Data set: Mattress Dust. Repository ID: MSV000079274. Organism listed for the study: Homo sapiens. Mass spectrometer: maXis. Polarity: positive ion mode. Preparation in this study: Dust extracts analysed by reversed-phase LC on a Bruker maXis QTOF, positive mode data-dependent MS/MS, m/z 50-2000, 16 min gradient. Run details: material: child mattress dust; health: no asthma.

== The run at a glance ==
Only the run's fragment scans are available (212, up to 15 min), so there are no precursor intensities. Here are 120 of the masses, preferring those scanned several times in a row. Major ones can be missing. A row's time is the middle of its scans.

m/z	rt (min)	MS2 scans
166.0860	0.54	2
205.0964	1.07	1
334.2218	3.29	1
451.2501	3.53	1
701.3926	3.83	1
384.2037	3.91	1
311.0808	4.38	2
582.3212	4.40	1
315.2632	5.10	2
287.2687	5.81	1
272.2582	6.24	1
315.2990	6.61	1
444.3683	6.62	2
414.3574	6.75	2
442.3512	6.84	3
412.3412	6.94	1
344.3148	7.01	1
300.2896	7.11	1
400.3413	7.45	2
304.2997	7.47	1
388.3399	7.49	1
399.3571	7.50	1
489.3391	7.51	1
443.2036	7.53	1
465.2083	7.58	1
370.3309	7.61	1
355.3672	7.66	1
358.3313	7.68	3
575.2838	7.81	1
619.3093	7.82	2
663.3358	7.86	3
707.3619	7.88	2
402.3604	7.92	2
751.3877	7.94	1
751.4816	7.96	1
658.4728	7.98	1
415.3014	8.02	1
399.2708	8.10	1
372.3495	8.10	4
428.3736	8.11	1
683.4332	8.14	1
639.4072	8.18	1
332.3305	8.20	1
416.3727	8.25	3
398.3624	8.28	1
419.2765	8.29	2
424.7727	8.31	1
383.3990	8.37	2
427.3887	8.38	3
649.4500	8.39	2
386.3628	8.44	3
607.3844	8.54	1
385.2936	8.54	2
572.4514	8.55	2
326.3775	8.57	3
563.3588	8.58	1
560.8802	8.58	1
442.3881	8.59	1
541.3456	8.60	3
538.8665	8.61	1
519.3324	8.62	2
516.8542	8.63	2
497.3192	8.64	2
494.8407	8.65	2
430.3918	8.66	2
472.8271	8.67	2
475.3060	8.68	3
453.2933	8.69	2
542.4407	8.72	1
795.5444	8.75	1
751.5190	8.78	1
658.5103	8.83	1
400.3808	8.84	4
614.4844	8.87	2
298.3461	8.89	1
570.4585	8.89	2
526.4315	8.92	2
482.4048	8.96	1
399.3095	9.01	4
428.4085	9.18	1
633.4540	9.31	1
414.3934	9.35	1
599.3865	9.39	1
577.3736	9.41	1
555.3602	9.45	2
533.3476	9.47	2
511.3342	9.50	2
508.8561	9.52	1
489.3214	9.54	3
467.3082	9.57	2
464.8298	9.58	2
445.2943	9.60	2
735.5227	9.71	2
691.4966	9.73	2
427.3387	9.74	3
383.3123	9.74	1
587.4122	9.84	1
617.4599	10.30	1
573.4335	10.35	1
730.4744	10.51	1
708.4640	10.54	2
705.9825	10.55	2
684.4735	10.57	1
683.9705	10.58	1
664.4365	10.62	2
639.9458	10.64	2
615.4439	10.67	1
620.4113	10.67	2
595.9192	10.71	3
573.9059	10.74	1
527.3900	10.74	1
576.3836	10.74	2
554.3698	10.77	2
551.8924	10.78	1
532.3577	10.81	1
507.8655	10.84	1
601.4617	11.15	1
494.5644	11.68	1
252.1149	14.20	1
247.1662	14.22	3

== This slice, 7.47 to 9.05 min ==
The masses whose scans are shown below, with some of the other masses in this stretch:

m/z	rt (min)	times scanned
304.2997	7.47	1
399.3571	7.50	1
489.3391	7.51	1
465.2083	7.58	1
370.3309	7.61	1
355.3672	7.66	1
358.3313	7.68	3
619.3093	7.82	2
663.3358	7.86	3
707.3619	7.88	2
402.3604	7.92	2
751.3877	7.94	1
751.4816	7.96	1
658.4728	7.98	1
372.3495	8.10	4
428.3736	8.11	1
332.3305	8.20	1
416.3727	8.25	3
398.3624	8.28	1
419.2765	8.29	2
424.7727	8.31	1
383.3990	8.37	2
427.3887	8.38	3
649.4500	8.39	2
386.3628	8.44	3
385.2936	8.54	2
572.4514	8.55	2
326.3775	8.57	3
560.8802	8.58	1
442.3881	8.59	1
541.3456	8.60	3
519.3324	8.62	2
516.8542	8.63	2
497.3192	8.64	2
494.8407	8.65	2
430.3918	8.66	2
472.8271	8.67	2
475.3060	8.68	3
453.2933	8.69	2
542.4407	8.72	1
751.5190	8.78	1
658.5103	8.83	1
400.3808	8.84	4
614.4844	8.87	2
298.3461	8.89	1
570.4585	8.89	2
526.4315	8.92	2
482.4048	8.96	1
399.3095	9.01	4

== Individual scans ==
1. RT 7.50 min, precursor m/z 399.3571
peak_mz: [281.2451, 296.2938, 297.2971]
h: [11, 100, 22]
[M+H]+ of C23H46N2O3; probably pendecamaine, CCCCCCCCCCCCCCCC(=O)NCCC[N+](C)(C)CC(=O)[O-] or a near isomer. Confidence 0.80. Class: Carboxylic acids and derivatives.
Assigned peaks: 296.2938 C19H38NO+ | 281.2451 C18H33O2+

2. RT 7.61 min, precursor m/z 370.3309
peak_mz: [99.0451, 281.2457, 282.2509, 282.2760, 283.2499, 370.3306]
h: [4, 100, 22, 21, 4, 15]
C22H44NO3+; most likely C22H44NO3 as [M]+. No structure assigned. Confidence 0.81.
Assigned peaks: 370.3306 C22H44NO3+ precursor | 282.2760 C18H36NO+ (loss of C4H8O2) | 281.2457 C18H33O2+ (loss of C4H11NO) | 99.0451 C5H7O2+
Candidates for C22H44NO3 [M]+, with the chance of each: CCCCCCC=CCCCCCCCC(=O)OCC[N+](C)(C)CCO (in silico): 0.19 | other: 0.81

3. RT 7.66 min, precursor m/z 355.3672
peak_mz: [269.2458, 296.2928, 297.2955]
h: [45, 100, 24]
[M]+ of C22H47N2O; a weak lead is 3-(hexadecanoylamino)propyl-trimethylazanium, CCCCCCCCCCCCCCCC(=O)NCCC[N+](C)(C)C or something close to it. Confidence 0.51. Class: Fatty Acyls.
Assigned peaks: 296.2928 C19H38NO+ (loss of C3H9N)

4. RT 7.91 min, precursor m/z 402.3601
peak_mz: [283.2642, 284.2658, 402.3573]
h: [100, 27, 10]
[M]+ of C23H48NO4; probably 2-hexadecanoyloxyethyl-bis(2-hydroxyethyl)-methylazanium, CCCCCCCCCCCCCCCC(=O)OCC[N+](C)(CCO)CCO or a near isomer. Confidence 0.70.
Assigned peaks: 402.3573 C23H48NO4+ precursor | 283.2642 C18H35O2+

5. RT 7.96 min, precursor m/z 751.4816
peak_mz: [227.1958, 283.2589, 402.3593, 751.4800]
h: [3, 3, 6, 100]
Composition C36H72NaO14+; not identified further. This ion alone may not settle the call.

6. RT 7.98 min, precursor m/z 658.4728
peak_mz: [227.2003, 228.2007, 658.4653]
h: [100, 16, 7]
Best ion formula, uncertain: C32H68NO12+. This ion alone may not settle the call. Confidence 0.70.
Assigned peaks: 658.4653 C32H68NO12+ precursor | 227.2003 C14H27O2+

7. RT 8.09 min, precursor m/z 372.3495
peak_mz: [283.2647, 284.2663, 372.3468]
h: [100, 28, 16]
[M]+ of C22H46NO3; a weak lead is 2-hexadecanoyloxyethyl-(2-hydroxyethyl)-dimethylazanium, CCCCCCCCCCCCCCCC(=O)OCC[N+](C)(C)CCO or something close to it. Confidence 0.63. Class: Organonitrogen compounds.
Assigned peaks: 372.3468 C22H46NO3+ precursor | 283.2647 C18H35O2+ (loss of C4H11NO)

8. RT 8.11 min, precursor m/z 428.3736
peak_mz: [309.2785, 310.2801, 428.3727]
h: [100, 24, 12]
[M]+ of C25H50NO4; a weak lead is CCCCCCCCC=CCCCCCCCC(=O)OCC[N+](C)(CCO)CCO or something close to it. Confidence 0.59.
Assigned peaks: 428.3727 C25H50NO4+ precursor | 309.2785 C20H37O2+

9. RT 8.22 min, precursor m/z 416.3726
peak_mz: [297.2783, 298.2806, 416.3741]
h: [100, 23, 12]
Best ion formula, uncertain: C24H50NO4+. Confidence 0.75.
Assigned peaks: 416.3741 C24H50NO4+ precursor | 297.2783 C19H37O2+
Candidates for C24H50NO4 [M]+, with the chance of each: CCCCCCCCCCCCCCCCC(=O)OCC[N+](C)(CCO)CCO (in silico): 0.11 | other: 0.89

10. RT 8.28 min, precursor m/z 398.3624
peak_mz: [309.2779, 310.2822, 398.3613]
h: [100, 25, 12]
[M]+ of C24H48NO3; a weak lead is CCCCCCCCC=CCCCCCCCC(=O)OCC[N+](C)(C)CCO or something close to it. Confidence 0.58. Class: Fatty Acyls.
Assigned peaks: 398.3613 C24H48NO3+ precursor | 309.2779 C20H37O2+ (loss of C4H11NO)

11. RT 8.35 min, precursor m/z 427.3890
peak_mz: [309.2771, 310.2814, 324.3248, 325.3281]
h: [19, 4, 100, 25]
[M+H]+ of C25H50N2O3; a weak lead is carboxymethyl-dimethyl-[3-(octadecanoylamino)propyl]azanium, CCCCCCCCCCCCCCCCCC(=O)NCCC[N+](C)(C)CC(=O)[O-] or something close to it. Confidence 0.68.
Assigned peaks: 324.3248 C21H42NO+ | 309.2771 C20H37O2+

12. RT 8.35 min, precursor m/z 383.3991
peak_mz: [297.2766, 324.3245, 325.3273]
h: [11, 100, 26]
[M]+ of C24H51N2O; a weak lead is trimethyl-[3-(octadecanoylamino)propyl]azanium, CCCCCCCCCCCCCCCCCC(=O)NCCC[N+](C)(C)C or something close to it. Confidence 0.51. Class: Fatty Acyls.
Assigned peaks: 324.3245 C21H42NO+ (loss of C3H9N)
Candidates for C24H51N2O [M]+, with the chance of each: trimethyl-[3-(octadecanoylamino)propyl]azanium, CCCCCCCCCCCCCCCCCC(=O)NCCC[N+](C)(C)C: 0.42 | trimethyl-[2-[methyl(octadecanoyl)amino]ethyl]azanium, CCCCCCCCCCCCCCCCCC(=O)N(C)CC[N+](C)(C)C: 0.04 | other: 0.54

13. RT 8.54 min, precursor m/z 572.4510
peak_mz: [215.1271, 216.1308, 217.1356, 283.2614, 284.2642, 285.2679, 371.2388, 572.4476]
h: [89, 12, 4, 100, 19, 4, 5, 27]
Best ion formula, uncertain: C32H62NO7+. Confidence 0.67.
Assigned peaks: 572.4476 C32H62NO7+ precursor | 371.2388 C20H35O6+ | 283.2614 C18H35O2+ | 215.1271 C11H19O4+
Candidates for C32H62NO7 [M]+, with the chance of each: CCCCCCCCCCCCCCCC(=O)OCC[N+](C)(CCO)CCOC(=O)CCCCCCCC(=O)O (in silico): 0.14 | other: 0.86

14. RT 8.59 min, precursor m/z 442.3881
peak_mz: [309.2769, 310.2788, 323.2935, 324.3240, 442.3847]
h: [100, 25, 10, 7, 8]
Formula candidates: C26H52NO4+, score 0.54. Under C26H52NO4+: fragment formulas: 324.3240 C21H42NO+, 323.2935 C21H39O2+, 309.2769 C20H37O2+.

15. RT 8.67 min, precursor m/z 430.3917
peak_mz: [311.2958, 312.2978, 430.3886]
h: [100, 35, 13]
[M]+ of C25H52NO4; a weak lead is bis(2-hydroxyethyl)-methyl-(2-octadecanoyloxyethyl)azanium, CCCCCCCCCCCCCCCCCC(=O)OCC[N+](C)(CCO)CCO or something close to it. Confidence 0.62.
Assigned peaks: 430.3886 C25H52NO4+ precursor | 311.2958 C20H39O2+

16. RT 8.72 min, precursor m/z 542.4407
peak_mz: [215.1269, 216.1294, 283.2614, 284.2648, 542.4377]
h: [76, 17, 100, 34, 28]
Best ion formula, uncertain: C31H60NO6+. Confidence 0.67.
Assigned peaks: 542.4377 C31H60NO6+ precursor | 283.2614 C18H35O2+ | 215.1269 C11H19O4+
Candidates for C31H60NO6 [M]+, with the chance of each: CCCCCCCCCCCCCCCC(=O)OCC[N+](C)(C)CCOC(=O)CCCCCCCC(=O)O (in silico): 0.15 | other: 0.85

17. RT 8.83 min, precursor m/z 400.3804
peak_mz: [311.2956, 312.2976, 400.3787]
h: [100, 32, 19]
[M]+ of C24H50NO3; a weak lead is 2-hydroxyethyl-dimethyl-(2-octadecanoyloxyethyl)azanium, CCCCCCCCCCCCCCCCCC(=O)OCC[N+](C)(C)CCO or something close to it. Confidence 0.59.
Assigned peaks: 400.3787 C24H50NO3+ precursor | 311.2956 C20H39O2+ (loss of C4H11NO)

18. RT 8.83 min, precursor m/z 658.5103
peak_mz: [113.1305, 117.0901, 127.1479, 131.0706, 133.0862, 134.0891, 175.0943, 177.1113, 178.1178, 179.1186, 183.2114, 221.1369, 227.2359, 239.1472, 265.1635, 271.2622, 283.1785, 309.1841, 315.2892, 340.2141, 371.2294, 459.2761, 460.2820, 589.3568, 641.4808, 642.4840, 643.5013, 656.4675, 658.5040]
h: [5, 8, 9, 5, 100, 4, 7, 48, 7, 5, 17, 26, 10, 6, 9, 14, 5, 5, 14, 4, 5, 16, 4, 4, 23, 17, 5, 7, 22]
[M+NH4]+ of C33H68O11; a weak lead is C13-Alcohol-10-ethoxylate, CCCCCCCCCCCCCOCCOCCOCCOCCOCCOCCOCCOCCOCCOCCO or something close to it. Confidence 0.52. Class: Organooxygen compounds.
Assigned peaks: 658.5040 C33H72NO11+ precursor | 642.4840 C32H68NO11+ (loss of CH4) | 641.4808 C33H69O11+ (loss of NH3) | 459.2761 C20H43O11+ | 371.2294 C16H35O9+ | 340.2141 C18H30NO5+ | 315.2892 C19H39O3+ | 309.1841 C21H25O2+ | 271.2622 C17H35O2+ | 265.1635 C12H25O6+ | 239.1472 C10H23O6+ | 227.2359 C15H31O+ | 221.1369 C10H21O5+ | 183.2114 C13H27+ | 177.1113 C8H17O4+ | 133.0862 C6H13O3+ | 131.0706 C6H11O3+ | 127.1479 C9H19+ | 117.0901 C6H13O2+ | 113.1305 C8H17+
Candidates for C33H68O11 [M+NH4]+, with the chance of each: C13-Alcohol-10-ethoxylate, CCCCCCCCCCCCCOCCOCCOCCOCCOCCOCCOCCOCCOCCOCCO: 0.41 | CC(C)CCCCCCCCCCOCCOCCOCCOCCOCCOCCOCCOCCOCCOCCO: 0.04 | other: 0.55

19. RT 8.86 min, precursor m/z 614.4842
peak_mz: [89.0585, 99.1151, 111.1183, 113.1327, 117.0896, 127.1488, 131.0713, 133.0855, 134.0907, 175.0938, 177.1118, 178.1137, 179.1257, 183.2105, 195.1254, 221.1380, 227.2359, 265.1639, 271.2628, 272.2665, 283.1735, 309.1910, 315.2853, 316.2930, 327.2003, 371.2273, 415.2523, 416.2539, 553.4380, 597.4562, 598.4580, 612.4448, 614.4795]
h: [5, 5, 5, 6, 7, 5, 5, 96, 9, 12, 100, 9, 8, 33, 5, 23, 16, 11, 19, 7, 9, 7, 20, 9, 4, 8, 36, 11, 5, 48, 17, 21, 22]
[M+NH4]+ of C31H64O10; a weak lead is CCCCCCCCCCCCCOCCOCCOCCOCCOCCOCCOCCOCCOCCO or something close to it. Confidence 0.51. Class: Organooxygen compounds.
Assigned peaks: 614.4795 C31H68NO10+ precursor | 597.4562 C31H65O10+ (loss of NH3) | 415.2523 C18H39O10+ | 371.2273 C16H35O9+ | 327.2003 C14H31O8+ | 309.1910 C14H29O7+ | 283.1735 C12H27O7+ | 271.2628 C17H35O2+ | 265.1639 C12H25O6+ | 227.2359 C15H31O+ | 221.1380 C10H21O5+ | 183.2105 C13H27+ | 179.1257 C8H19O4+ | 177.1118 C8H17O4+ | 133.0855 C6H13O3+ | 131.0713 C6H11O3+ | 127.1488 C9H19+ | 117.0896 C6H13O2+ | 113.1327 C8H17+ | 111.1183 C8H15+ | 99.1151 C7H15+ | 89.0585 C4H9O2+
Candidates for C31H64O10 [M+NH4]+, with the chance of each: CCCCCCCCCCCCCOCCOCCOCCOCCOCCOCCOCCOCCOCCO: 0.37 | CC(C)CCCCCCCCCCOCCOCCOCCOCCOCCOCCOCCOCCOCCO: 0.06 | CCCCCCCCCCC(C)COCCOCCOCCOCCOCCOCCOCCOCCOCCO: 0.04 | other: 0.53

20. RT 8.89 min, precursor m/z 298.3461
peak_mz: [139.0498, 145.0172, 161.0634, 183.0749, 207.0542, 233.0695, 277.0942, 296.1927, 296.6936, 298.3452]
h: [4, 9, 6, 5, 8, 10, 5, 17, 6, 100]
Best ion formula, uncertain: C20H44N+.

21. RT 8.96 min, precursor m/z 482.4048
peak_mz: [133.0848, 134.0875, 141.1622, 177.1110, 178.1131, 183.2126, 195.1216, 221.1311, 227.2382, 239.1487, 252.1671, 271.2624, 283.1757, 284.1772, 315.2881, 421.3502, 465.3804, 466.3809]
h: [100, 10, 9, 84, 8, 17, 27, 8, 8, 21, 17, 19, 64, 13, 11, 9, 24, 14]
C25H56NO7+; most likely C25H52O7 as [M+NH4]+. No structure assigned. Confidence 0.86.
Assigned peaks: 465.3804 C25H53O7+ (loss of NH3) | 421.3502 C23H49O6+ (loss of C2H7NO) | 283.1757 C12H27O7+ | 239.1487 C10H23O6+ | 227.2382 C15H31O+ | 195.1216 C8H19O5+ | 183.2126 C13H27+ | 141.1622 C10H21+
Candidates for C25H52O7 [M+NH4]+, with the chance of each: CCCCCCCCCCCCCOCCOCCOCCOCCOCCOCCO: 0.24 | CCCCCCCCCCCC(C)OCCOCCOCCOCCOCCOCCO (in silico): 0.08 | other: 0.68

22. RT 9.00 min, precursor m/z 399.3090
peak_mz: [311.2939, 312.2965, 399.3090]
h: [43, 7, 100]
[M+Na]+ of C21H44O5; a weak lead is 2-[2-[2-(2-tridecan-7-yloxyethoxy)ethoxy]ethoxy]ethanol, CCCCCCC(CCCCCC)OCCOCCOCCOCCO or something close to it. Confidence 0.52. Class: Organooxygen compounds. This ion alone may not settle the call.
Assigned peaks: 399.3090 C21H44NaO5+ precursor | 311.2939 C20H39O2+

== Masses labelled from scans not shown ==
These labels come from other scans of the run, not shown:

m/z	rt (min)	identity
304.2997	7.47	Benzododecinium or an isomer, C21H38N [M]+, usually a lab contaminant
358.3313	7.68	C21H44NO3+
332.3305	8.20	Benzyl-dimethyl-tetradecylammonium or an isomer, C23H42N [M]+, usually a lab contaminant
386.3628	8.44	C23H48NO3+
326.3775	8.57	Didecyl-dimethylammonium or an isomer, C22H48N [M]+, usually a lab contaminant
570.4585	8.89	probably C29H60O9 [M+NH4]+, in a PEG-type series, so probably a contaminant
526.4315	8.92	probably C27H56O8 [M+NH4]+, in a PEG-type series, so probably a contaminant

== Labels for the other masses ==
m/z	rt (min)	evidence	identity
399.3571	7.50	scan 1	likely pendecamaine or an isomer, C23H46N2O3 [M+H]+, usually a lab contaminant
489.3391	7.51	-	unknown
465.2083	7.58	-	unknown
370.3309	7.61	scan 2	probably C22H44NO3 [M]+
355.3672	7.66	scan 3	tentatively 3-(hexadecanoylamino)propyl-trimethylazanium or an isomer, C22H47N2O [M]+, usually a lab contaminant
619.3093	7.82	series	likely an ethoxylated polymer, one of a series with steps of C2H4O
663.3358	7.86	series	likely an ethoxylated polymer, one of a series with steps of C2H4O
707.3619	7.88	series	likely an ethoxylated polymer, one of a series with steps of C2H4O
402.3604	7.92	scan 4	likely 2-hexadecanoyloxyethyl-bis(2-hydroxyethyl)-methylazanium or an isomer, C23H48NO4 [M]+, usually a lab contaminant
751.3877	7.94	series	likely an ethoxylated polymer, one of a series with steps of C2H4O
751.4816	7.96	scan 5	probably C36H72NaO14+
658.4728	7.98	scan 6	tentatively C32H68NO12+
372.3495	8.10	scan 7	tentatively 2-hexadecanoyloxyethyl-(2-hydroxyethyl)-dimethylazanium or an isomer, C22H46NO3 [M]+
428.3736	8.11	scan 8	tentatively CCCCCCCCC=CCCCCCCCC(=O)OCC[N+](C)(CCO)CCO or an isomer, C25H50NO4 [M]+, usually a lab contaminant
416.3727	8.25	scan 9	tentatively C24H50NO4+
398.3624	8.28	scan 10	tentatively CCCCCCCCC=CCCCCCCCC(=O)OCC[N+](C)(C)CCO or an isomer, C24H48NO3 [M]+, usually a lab contaminant
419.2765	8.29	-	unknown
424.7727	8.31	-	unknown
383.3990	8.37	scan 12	tentatively trimethyl-[3-(octadecanoylamino)propyl]azanium or an isomer, C24H51N2O [M]+
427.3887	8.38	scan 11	tentatively carboxymethyl-dimethyl-[3-(octadecanoylamino)propyl]azanium or an isomer, C25H50N2O3 [M+H]+, usually a lab contaminant
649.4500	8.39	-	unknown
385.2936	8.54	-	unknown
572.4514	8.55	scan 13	tentatively C32H62NO7+
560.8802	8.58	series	likely an ethoxylated polymer, one of a series with steps of C2H4O
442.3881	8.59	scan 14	unknown
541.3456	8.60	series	likely an ethoxylated polymer, one of a series with steps of C2H4O
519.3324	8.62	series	likely an ethoxylated polymer, one of a series with steps of C2H4O
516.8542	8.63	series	likely an ethoxylated polymer, one of a series with steps of C2H4O
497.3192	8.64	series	likely an ethoxylated polymer, one of a series with steps of C2H4O
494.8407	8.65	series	likely an ethoxylated polymer, one of a series with steps of C2H4O
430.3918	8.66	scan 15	tentatively bis(2-hydroxyethyl)-methyl-(2-octadecanoyloxyethyl)azanium or an isomer, C25H52NO4 [M]+, usually a lab contaminant
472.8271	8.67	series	likely an ethoxylated polymer, one of a series with steps of C2H4O
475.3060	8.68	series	likely an ethoxylated polymer, one of a series with steps of C2H4O
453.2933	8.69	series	likely an ethoxylated polymer, one of a series with steps of C2H4O
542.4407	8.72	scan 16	tentatively C31H60NO6+
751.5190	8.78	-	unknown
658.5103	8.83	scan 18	tentatively C13-Alcohol-10-ethoxylate or an isomer, C33H68O11 [M+NH4]+, usually a lab contaminant
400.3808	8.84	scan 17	tentatively 2-hydroxyethyl-dimethyl-(2-octadecanoyloxyethyl)azanium or an isomer, C24H50NO3 [M]+, usually a lab contaminant
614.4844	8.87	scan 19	tentatively CCCCCCCCCCCCCOCCOCCOCCOCCOCCOCCOCCOCCOCCO or an isomer, C31H64O10 [M+NH4]+, usually a lab contaminant
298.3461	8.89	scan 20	tentatively C20H44N+
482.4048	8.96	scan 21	probably C25H52O7 [M+NH4]+, in a PEG-type series, so probably a contaminant
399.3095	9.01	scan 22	tentatively 2-[2-[2-(2-tridecan-7-yloxyethoxy)ethoxy]ethoxy]ethanol or an isomer, C21H44O5 [M+Na]+, usually a lab contaminant